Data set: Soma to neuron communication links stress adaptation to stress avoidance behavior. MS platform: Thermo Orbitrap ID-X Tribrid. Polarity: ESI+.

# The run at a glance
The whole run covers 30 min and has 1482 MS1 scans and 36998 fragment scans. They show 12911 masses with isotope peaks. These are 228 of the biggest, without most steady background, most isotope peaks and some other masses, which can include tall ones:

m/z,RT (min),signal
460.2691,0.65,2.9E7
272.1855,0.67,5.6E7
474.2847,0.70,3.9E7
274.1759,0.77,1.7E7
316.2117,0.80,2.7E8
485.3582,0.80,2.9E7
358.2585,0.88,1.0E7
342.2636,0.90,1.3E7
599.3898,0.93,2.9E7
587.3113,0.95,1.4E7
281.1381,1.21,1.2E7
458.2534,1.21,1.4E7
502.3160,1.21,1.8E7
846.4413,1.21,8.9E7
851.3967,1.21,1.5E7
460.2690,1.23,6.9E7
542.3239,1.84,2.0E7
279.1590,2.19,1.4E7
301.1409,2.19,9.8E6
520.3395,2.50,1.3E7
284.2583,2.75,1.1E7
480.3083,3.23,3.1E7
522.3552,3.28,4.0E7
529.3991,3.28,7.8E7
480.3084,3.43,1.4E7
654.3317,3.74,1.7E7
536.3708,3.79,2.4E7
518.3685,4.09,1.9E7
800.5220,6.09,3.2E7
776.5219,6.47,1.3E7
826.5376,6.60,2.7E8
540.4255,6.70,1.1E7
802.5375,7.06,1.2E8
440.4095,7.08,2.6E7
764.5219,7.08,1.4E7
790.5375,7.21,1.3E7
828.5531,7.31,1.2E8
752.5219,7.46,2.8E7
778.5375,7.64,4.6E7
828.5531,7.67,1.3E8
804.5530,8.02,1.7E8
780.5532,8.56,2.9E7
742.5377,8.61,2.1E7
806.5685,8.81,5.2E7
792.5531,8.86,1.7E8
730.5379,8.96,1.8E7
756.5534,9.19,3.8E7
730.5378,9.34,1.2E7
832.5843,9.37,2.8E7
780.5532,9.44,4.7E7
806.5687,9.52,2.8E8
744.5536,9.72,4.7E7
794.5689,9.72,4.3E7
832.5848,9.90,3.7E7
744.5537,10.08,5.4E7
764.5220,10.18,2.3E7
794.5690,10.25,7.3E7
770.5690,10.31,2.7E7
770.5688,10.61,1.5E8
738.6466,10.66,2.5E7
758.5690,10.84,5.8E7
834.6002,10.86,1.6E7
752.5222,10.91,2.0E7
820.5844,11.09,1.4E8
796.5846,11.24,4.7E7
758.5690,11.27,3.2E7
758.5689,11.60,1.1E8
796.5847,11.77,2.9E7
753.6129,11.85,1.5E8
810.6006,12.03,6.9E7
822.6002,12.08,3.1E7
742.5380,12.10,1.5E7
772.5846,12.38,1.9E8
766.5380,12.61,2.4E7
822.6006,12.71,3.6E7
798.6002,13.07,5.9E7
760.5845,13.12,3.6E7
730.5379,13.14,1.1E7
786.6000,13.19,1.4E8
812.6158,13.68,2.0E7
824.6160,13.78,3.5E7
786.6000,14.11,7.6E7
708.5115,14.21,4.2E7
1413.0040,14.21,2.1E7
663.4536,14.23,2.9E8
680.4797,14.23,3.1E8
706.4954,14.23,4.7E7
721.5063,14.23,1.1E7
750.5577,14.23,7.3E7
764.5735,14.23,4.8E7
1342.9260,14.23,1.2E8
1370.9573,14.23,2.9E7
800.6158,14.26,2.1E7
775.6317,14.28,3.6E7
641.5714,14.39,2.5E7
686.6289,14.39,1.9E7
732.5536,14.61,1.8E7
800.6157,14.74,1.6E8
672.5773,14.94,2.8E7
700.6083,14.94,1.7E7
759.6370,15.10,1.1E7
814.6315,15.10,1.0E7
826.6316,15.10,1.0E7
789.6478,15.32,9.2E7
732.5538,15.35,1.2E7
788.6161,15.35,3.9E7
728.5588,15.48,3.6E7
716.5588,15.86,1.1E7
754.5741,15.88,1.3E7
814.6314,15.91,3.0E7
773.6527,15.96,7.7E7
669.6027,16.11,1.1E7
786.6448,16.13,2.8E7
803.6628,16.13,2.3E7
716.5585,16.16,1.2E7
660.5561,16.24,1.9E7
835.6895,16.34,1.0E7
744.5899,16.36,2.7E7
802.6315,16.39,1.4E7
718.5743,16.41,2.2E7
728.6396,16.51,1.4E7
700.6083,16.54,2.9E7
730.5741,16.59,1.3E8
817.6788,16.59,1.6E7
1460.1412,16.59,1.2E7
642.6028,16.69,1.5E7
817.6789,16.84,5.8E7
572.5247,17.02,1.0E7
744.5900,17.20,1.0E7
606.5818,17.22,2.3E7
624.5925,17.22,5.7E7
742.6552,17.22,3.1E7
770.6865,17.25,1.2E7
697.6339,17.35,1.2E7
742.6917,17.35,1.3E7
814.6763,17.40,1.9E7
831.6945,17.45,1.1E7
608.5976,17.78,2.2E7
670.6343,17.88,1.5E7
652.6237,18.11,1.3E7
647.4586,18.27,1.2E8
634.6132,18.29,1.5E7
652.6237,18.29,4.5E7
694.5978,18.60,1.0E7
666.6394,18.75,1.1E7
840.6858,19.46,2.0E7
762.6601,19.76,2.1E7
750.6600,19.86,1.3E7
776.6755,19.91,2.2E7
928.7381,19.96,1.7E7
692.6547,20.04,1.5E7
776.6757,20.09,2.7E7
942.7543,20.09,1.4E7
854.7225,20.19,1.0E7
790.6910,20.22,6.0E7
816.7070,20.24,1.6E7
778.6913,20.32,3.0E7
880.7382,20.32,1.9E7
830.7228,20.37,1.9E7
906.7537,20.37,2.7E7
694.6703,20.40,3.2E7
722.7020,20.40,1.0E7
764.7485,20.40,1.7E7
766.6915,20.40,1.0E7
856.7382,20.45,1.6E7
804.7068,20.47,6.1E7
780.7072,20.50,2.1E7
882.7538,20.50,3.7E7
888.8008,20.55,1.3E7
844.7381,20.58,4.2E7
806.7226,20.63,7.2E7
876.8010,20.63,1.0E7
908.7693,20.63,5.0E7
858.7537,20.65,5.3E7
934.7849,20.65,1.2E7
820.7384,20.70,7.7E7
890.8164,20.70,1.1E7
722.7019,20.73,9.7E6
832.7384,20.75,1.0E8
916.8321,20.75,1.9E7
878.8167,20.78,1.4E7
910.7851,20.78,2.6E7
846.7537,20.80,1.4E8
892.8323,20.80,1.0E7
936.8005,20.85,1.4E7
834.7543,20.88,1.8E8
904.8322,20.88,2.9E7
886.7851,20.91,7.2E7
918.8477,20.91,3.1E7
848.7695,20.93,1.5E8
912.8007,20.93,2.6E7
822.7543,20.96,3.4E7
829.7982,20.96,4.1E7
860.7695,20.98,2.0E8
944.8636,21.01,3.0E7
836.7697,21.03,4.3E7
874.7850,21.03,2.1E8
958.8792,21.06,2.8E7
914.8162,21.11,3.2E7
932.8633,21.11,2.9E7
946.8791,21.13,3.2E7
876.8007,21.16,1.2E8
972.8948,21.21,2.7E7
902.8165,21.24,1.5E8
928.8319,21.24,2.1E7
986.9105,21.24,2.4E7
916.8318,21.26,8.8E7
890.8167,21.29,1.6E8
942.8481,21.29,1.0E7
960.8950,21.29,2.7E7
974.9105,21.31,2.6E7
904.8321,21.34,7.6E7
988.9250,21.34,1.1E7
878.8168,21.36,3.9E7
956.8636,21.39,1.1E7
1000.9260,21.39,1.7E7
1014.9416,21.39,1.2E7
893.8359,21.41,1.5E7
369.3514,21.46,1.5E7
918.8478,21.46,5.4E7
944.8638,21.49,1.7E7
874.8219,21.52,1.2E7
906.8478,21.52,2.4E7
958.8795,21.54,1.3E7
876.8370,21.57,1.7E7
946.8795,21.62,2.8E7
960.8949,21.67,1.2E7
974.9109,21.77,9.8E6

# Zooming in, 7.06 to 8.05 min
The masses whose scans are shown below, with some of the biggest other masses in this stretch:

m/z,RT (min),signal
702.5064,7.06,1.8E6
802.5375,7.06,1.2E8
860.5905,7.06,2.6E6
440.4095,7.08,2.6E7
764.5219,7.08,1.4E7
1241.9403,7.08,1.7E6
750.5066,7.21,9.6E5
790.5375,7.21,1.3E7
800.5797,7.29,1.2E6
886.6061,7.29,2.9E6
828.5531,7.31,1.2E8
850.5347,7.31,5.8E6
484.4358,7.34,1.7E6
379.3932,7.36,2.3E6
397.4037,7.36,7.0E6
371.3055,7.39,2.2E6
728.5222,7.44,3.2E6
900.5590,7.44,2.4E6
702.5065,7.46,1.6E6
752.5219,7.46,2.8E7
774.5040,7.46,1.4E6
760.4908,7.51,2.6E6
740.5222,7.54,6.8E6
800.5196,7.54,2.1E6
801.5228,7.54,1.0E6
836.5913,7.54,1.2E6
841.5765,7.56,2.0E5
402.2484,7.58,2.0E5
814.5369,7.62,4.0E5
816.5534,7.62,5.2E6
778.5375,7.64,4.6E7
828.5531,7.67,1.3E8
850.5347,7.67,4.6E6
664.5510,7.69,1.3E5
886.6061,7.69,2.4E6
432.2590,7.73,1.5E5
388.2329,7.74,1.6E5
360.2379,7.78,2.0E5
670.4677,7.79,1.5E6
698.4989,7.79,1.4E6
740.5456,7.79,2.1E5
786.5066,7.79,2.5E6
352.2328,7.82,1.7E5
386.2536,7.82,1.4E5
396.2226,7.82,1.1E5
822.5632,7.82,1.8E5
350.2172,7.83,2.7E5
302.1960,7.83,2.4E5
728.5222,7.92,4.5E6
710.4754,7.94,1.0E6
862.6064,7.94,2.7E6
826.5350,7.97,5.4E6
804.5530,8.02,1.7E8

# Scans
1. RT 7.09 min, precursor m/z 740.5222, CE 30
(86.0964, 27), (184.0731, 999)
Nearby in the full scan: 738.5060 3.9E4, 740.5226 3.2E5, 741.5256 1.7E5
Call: Ion formula C41H75NO8P+; adduct and structure open. Estimated probability 1.00. Class: Glycerophospholipids.
Assigned peaks:
- 184.0731: C5H15NO4P+

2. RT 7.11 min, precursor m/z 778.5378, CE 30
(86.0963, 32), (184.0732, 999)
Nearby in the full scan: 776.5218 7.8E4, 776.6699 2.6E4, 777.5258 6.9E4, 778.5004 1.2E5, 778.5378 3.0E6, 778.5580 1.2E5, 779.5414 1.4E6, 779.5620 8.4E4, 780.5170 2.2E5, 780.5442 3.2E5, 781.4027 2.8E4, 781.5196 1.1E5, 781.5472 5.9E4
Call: Ion C44H77NO8P+, likely [M+H]+ of C44H76NO8P; structure open. Estimated probability 0.97. Class: Glycerophospholipids.
Assigned peaks:
- 184.0732: C5H15NO4P+

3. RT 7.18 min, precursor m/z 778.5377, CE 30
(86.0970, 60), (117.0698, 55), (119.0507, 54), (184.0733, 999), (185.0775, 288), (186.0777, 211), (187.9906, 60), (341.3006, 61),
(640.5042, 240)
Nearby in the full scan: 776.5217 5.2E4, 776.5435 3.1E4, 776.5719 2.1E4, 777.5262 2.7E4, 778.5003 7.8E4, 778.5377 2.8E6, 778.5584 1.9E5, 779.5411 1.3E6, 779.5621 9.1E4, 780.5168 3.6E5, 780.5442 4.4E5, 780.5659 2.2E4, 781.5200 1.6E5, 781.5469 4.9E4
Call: Fragments are those of a phosphatidylcholine. Mass fits PC 36:6, C44H76NO8P, as [M+H]+.
Assigned peaks:
- 640.5042: C37H71NO5P+
- 184.0733: C5H15NO4P+
- 117.0698: C9H9+
- 86.0970: C5H12N+

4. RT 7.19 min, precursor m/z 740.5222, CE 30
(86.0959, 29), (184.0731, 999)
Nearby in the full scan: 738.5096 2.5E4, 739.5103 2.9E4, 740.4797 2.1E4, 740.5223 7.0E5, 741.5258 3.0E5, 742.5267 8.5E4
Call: Best ion formula, uncertain: C41H75NO8P+.
Assigned peaks:
- 184.0731: C5H15NO4P+

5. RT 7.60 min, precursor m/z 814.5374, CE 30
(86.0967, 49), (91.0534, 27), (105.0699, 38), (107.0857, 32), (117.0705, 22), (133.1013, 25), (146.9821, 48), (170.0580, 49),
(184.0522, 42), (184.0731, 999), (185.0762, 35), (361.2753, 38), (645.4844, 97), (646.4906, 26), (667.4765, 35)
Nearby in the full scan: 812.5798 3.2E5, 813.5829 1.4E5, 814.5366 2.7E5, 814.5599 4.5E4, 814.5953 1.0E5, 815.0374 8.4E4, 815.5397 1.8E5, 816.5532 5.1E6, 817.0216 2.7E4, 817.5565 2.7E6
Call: Best ion formula, uncertain: C47H77NO8P+.
Assigned peaks:
- 645.4844: C36H70O7P+
- 184.0731: C5H15NO4P+
- 170.0580: C4H13NO4P+
- 86.0967: C5H12N+

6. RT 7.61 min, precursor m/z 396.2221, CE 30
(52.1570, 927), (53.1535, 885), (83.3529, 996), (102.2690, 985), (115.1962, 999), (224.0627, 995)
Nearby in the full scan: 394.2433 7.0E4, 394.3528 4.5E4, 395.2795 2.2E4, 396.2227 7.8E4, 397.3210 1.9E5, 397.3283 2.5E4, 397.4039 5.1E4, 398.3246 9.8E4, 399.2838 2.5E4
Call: Best ion formula, uncertain: C17H34NO9+. This ion alone may not settle the call. Much of the strong signal is not assigned to this ion.

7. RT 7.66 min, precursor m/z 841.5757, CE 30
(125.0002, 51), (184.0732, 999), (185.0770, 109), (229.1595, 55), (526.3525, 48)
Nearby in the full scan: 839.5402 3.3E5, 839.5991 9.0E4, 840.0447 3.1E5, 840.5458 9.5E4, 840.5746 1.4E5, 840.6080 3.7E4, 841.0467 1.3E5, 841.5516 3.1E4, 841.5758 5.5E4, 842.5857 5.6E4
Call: Best ion formula, uncertain: C46H83NO10P+. What was isolated is the M+1 isotope of that ion. Estimated probability 0.81. The spectrum may be mixed.

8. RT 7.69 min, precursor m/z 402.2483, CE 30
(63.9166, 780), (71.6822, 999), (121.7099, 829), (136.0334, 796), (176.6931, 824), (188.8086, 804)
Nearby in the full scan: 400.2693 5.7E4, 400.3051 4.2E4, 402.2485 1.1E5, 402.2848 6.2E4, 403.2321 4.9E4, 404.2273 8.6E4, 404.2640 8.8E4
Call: Best ion formula, uncertain: C20H36NO7+. This ion alone may not settle the call. Much of the strong signal is not assigned to this ion.

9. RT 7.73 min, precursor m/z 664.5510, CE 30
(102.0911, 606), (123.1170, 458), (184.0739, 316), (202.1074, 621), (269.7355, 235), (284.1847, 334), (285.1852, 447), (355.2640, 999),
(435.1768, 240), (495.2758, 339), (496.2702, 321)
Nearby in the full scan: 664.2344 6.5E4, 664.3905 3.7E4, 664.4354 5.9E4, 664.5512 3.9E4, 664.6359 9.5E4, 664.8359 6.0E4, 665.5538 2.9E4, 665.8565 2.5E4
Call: By mass alone: 123.1170 C9H15+, 102.0911 C5H12NO+. Formula: undetermined. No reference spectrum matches. The spectrum may be mixed.

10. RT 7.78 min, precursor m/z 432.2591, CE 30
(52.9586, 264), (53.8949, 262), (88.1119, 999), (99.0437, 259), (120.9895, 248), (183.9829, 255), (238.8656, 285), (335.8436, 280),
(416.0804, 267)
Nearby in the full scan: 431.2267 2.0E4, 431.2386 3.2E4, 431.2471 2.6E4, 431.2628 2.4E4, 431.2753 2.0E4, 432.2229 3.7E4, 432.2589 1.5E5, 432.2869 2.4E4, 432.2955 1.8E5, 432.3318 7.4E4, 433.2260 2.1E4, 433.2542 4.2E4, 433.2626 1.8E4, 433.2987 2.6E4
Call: By mass alone: 99.0437 C5H7O2+, 88.1119 C5H14N+. Formula: undetermined. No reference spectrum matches. The spectrum may be mixed.

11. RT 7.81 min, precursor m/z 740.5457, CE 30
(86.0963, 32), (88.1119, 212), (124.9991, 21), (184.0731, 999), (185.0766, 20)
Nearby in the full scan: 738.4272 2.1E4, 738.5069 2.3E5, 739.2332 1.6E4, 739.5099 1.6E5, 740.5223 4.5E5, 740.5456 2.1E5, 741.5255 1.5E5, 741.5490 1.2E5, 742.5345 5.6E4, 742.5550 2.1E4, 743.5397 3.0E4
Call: By mass alone: 88.1119 C5H14N+. Ranked ion formulas (unconfirmed): C45H74NO7+ 0.61. The first would be C45H73NO7 as [M+H]+. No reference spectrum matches. The spectrum may be mixed.

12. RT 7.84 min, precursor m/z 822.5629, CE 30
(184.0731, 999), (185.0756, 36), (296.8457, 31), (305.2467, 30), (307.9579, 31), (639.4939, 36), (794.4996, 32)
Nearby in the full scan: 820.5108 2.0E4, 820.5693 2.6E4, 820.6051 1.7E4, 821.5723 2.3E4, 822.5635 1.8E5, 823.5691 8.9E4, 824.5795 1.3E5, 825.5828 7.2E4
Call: Best ion formula, uncertain: C44H82NNaO9P+. Estimated probability 0.87. Class: Glycerophospholipids. This ion alone may not settle the call.

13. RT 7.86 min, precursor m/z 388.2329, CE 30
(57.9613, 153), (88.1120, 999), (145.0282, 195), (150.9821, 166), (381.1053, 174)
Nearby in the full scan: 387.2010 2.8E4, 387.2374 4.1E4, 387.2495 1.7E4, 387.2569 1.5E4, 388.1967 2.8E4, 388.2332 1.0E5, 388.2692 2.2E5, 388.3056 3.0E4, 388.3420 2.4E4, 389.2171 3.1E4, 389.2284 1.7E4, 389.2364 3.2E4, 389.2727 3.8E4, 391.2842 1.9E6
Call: By mass alone: 88.1120 C5H14N+. Formula: undetermined. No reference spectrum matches. The spectrum may be mixed.

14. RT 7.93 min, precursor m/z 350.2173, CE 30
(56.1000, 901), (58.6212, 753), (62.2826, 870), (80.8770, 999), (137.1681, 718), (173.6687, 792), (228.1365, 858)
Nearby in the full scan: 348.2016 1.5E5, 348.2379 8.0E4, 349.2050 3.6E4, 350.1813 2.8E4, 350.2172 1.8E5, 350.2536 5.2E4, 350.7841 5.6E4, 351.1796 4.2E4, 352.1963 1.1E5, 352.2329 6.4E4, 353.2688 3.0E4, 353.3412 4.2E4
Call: Best ion formula, uncertain: C16H32NO7+. This ion alone may not settle the call. Much of the strong signal is not assigned to this ion.

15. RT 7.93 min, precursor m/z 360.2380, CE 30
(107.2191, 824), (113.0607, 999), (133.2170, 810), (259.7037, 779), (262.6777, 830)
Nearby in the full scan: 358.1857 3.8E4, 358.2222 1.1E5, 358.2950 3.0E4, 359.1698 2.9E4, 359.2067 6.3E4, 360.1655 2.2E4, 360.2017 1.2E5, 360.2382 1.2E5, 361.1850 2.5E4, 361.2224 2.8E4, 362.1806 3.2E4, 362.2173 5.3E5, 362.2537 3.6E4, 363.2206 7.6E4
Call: Best ion formula, uncertain: C18H34NO6+. A better scan would help confirm this. Much of the strong signal is not assigned to this ion. The spectrum may be mixed.

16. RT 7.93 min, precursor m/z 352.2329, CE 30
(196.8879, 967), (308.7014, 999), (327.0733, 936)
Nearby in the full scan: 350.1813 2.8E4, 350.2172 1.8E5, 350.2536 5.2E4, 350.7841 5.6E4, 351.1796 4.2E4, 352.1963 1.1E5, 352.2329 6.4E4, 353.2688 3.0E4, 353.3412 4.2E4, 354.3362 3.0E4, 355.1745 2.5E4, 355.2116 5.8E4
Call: Best ion formula, uncertain: C16H34NO7+. This ion alone may not settle the call. Much of the strong signal is not assigned to this ion. The spectrum may be mixed.

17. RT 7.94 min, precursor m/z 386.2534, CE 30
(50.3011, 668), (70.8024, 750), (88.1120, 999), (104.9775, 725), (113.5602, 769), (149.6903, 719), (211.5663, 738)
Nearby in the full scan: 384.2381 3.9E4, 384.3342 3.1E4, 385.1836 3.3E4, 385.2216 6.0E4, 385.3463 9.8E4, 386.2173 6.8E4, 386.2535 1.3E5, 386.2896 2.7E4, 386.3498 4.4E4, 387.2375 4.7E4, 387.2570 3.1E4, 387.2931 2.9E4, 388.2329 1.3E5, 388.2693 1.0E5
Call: Ion formula C20H36NO6+; adduct and structure open. A better scan would help confirm this. Much of the strong signal is not assigned to this ion. The spectrum may be mixed.

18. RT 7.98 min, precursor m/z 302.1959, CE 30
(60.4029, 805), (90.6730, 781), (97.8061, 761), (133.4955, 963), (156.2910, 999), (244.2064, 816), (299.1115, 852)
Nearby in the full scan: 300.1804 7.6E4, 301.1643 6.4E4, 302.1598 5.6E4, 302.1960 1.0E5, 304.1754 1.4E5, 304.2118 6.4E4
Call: Ion formula C15H28NO5+; adduct and structure open. A better scan would help confirm this. Much of the strong signal is not assigned to this ion.

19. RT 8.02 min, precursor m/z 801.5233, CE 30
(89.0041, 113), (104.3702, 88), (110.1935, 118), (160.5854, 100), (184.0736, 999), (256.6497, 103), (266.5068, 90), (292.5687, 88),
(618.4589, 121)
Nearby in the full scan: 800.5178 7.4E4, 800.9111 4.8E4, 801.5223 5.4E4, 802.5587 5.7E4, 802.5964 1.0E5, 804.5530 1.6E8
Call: Probably PC 38:9, C46H74NO8P, as [M+H]+. What was isolated is the M+1 isotope of that ion. Estimated probability 0.77.

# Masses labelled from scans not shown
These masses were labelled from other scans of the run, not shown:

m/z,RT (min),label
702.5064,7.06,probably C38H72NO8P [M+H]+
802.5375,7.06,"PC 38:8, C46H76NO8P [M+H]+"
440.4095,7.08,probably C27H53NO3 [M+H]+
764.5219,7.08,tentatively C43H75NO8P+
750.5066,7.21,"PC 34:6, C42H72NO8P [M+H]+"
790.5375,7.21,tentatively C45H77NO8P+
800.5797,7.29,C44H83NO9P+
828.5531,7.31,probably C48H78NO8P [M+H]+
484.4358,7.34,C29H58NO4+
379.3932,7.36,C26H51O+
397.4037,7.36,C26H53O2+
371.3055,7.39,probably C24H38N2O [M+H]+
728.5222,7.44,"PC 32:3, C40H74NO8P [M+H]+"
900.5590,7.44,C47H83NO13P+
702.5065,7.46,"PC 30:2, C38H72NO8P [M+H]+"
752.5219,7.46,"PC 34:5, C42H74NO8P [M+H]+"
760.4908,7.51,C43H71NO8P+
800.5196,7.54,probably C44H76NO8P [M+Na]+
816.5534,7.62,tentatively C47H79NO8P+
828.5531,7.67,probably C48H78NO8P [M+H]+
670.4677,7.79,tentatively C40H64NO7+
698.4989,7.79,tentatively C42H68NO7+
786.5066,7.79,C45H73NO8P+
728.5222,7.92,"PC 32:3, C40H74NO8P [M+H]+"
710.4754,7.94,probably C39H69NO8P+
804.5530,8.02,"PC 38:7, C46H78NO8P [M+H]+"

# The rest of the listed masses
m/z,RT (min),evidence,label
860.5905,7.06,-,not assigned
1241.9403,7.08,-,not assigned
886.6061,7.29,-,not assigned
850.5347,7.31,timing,probably [M+Na]+ of the molecule that gives 828.5531 (C48H78NO8P)
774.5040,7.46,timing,probably [M+Na]+ of the molecule that gives 752.5219 (PC 34:5)
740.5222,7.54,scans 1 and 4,C41H75NO8P+
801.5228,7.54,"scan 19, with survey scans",probably an isotope peak of 800.5196
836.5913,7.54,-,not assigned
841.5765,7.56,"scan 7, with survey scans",probably an isotope peak of 840.5743
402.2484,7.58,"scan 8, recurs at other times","tentatively C20H36NO7+ (the spectrum may be mixed) (perhaps background, or a peak's tail)"
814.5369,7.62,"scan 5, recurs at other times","tentatively C47H77NO8P+ (perhaps background, or a peak's tail)"
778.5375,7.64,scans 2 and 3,"PC 36:6, C44H76NO8P [M+H]+"
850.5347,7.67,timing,probably [M+Na]+ of the molecule that gives 828.5531 (C48H78NO8P)
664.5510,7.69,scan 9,not assigned
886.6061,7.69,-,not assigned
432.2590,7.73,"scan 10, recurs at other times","not assigned (perhaps background, or a peak's tail)"
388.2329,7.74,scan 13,not assigned
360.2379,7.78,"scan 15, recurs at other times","tentatively C18H34NO6+ (the spectrum may be mixed) (perhaps background, or a peak's tail)"
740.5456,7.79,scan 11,not assigned
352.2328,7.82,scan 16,tentatively C16H34NO7+ (the spectrum may be mixed)
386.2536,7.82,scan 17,probably C20H36NO6+ (the spectrum may be mixed)
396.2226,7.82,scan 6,tentatively C17H34NO9+ (the spectrum may be mixed)
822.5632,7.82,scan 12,tentatively C44H82NNaO9P+
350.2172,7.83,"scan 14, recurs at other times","tentatively C16H32NO7+ (the spectrum may be mixed) (perhaps background, or a peak's tail)"
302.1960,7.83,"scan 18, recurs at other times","probably C15H28NO5+ (the spectrum may be mixed) (perhaps background, or a peak's tail)"
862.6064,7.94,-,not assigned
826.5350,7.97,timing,probably [M+Na]+ of the molecule that gives 804.5530 (PC 38:7)

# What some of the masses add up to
- At 7.31 min, 2 masses probably come from one molecule, C48H78NO8P: 828.5531 [M+H]+ and 850.5347 [M+Na]+.
- At 7.46 min, 2 masses probably come from one molecule, PC 34:5 (C42H74NO8P): 752.5219 [M+H]+ and 774.5040 [M+Na]+.
- At 7.67 min, 2 masses probably come from one molecule, C48H78NO8P: 828.5531 [M+H]+ and 850.5347 [M+Na]+.
- At 8.02 min, 2 masses probably come from one molecule, PC 38:7 (C46H78NO8P): 804.5530 [M+H]+ and 826.5350 [M+Na]+.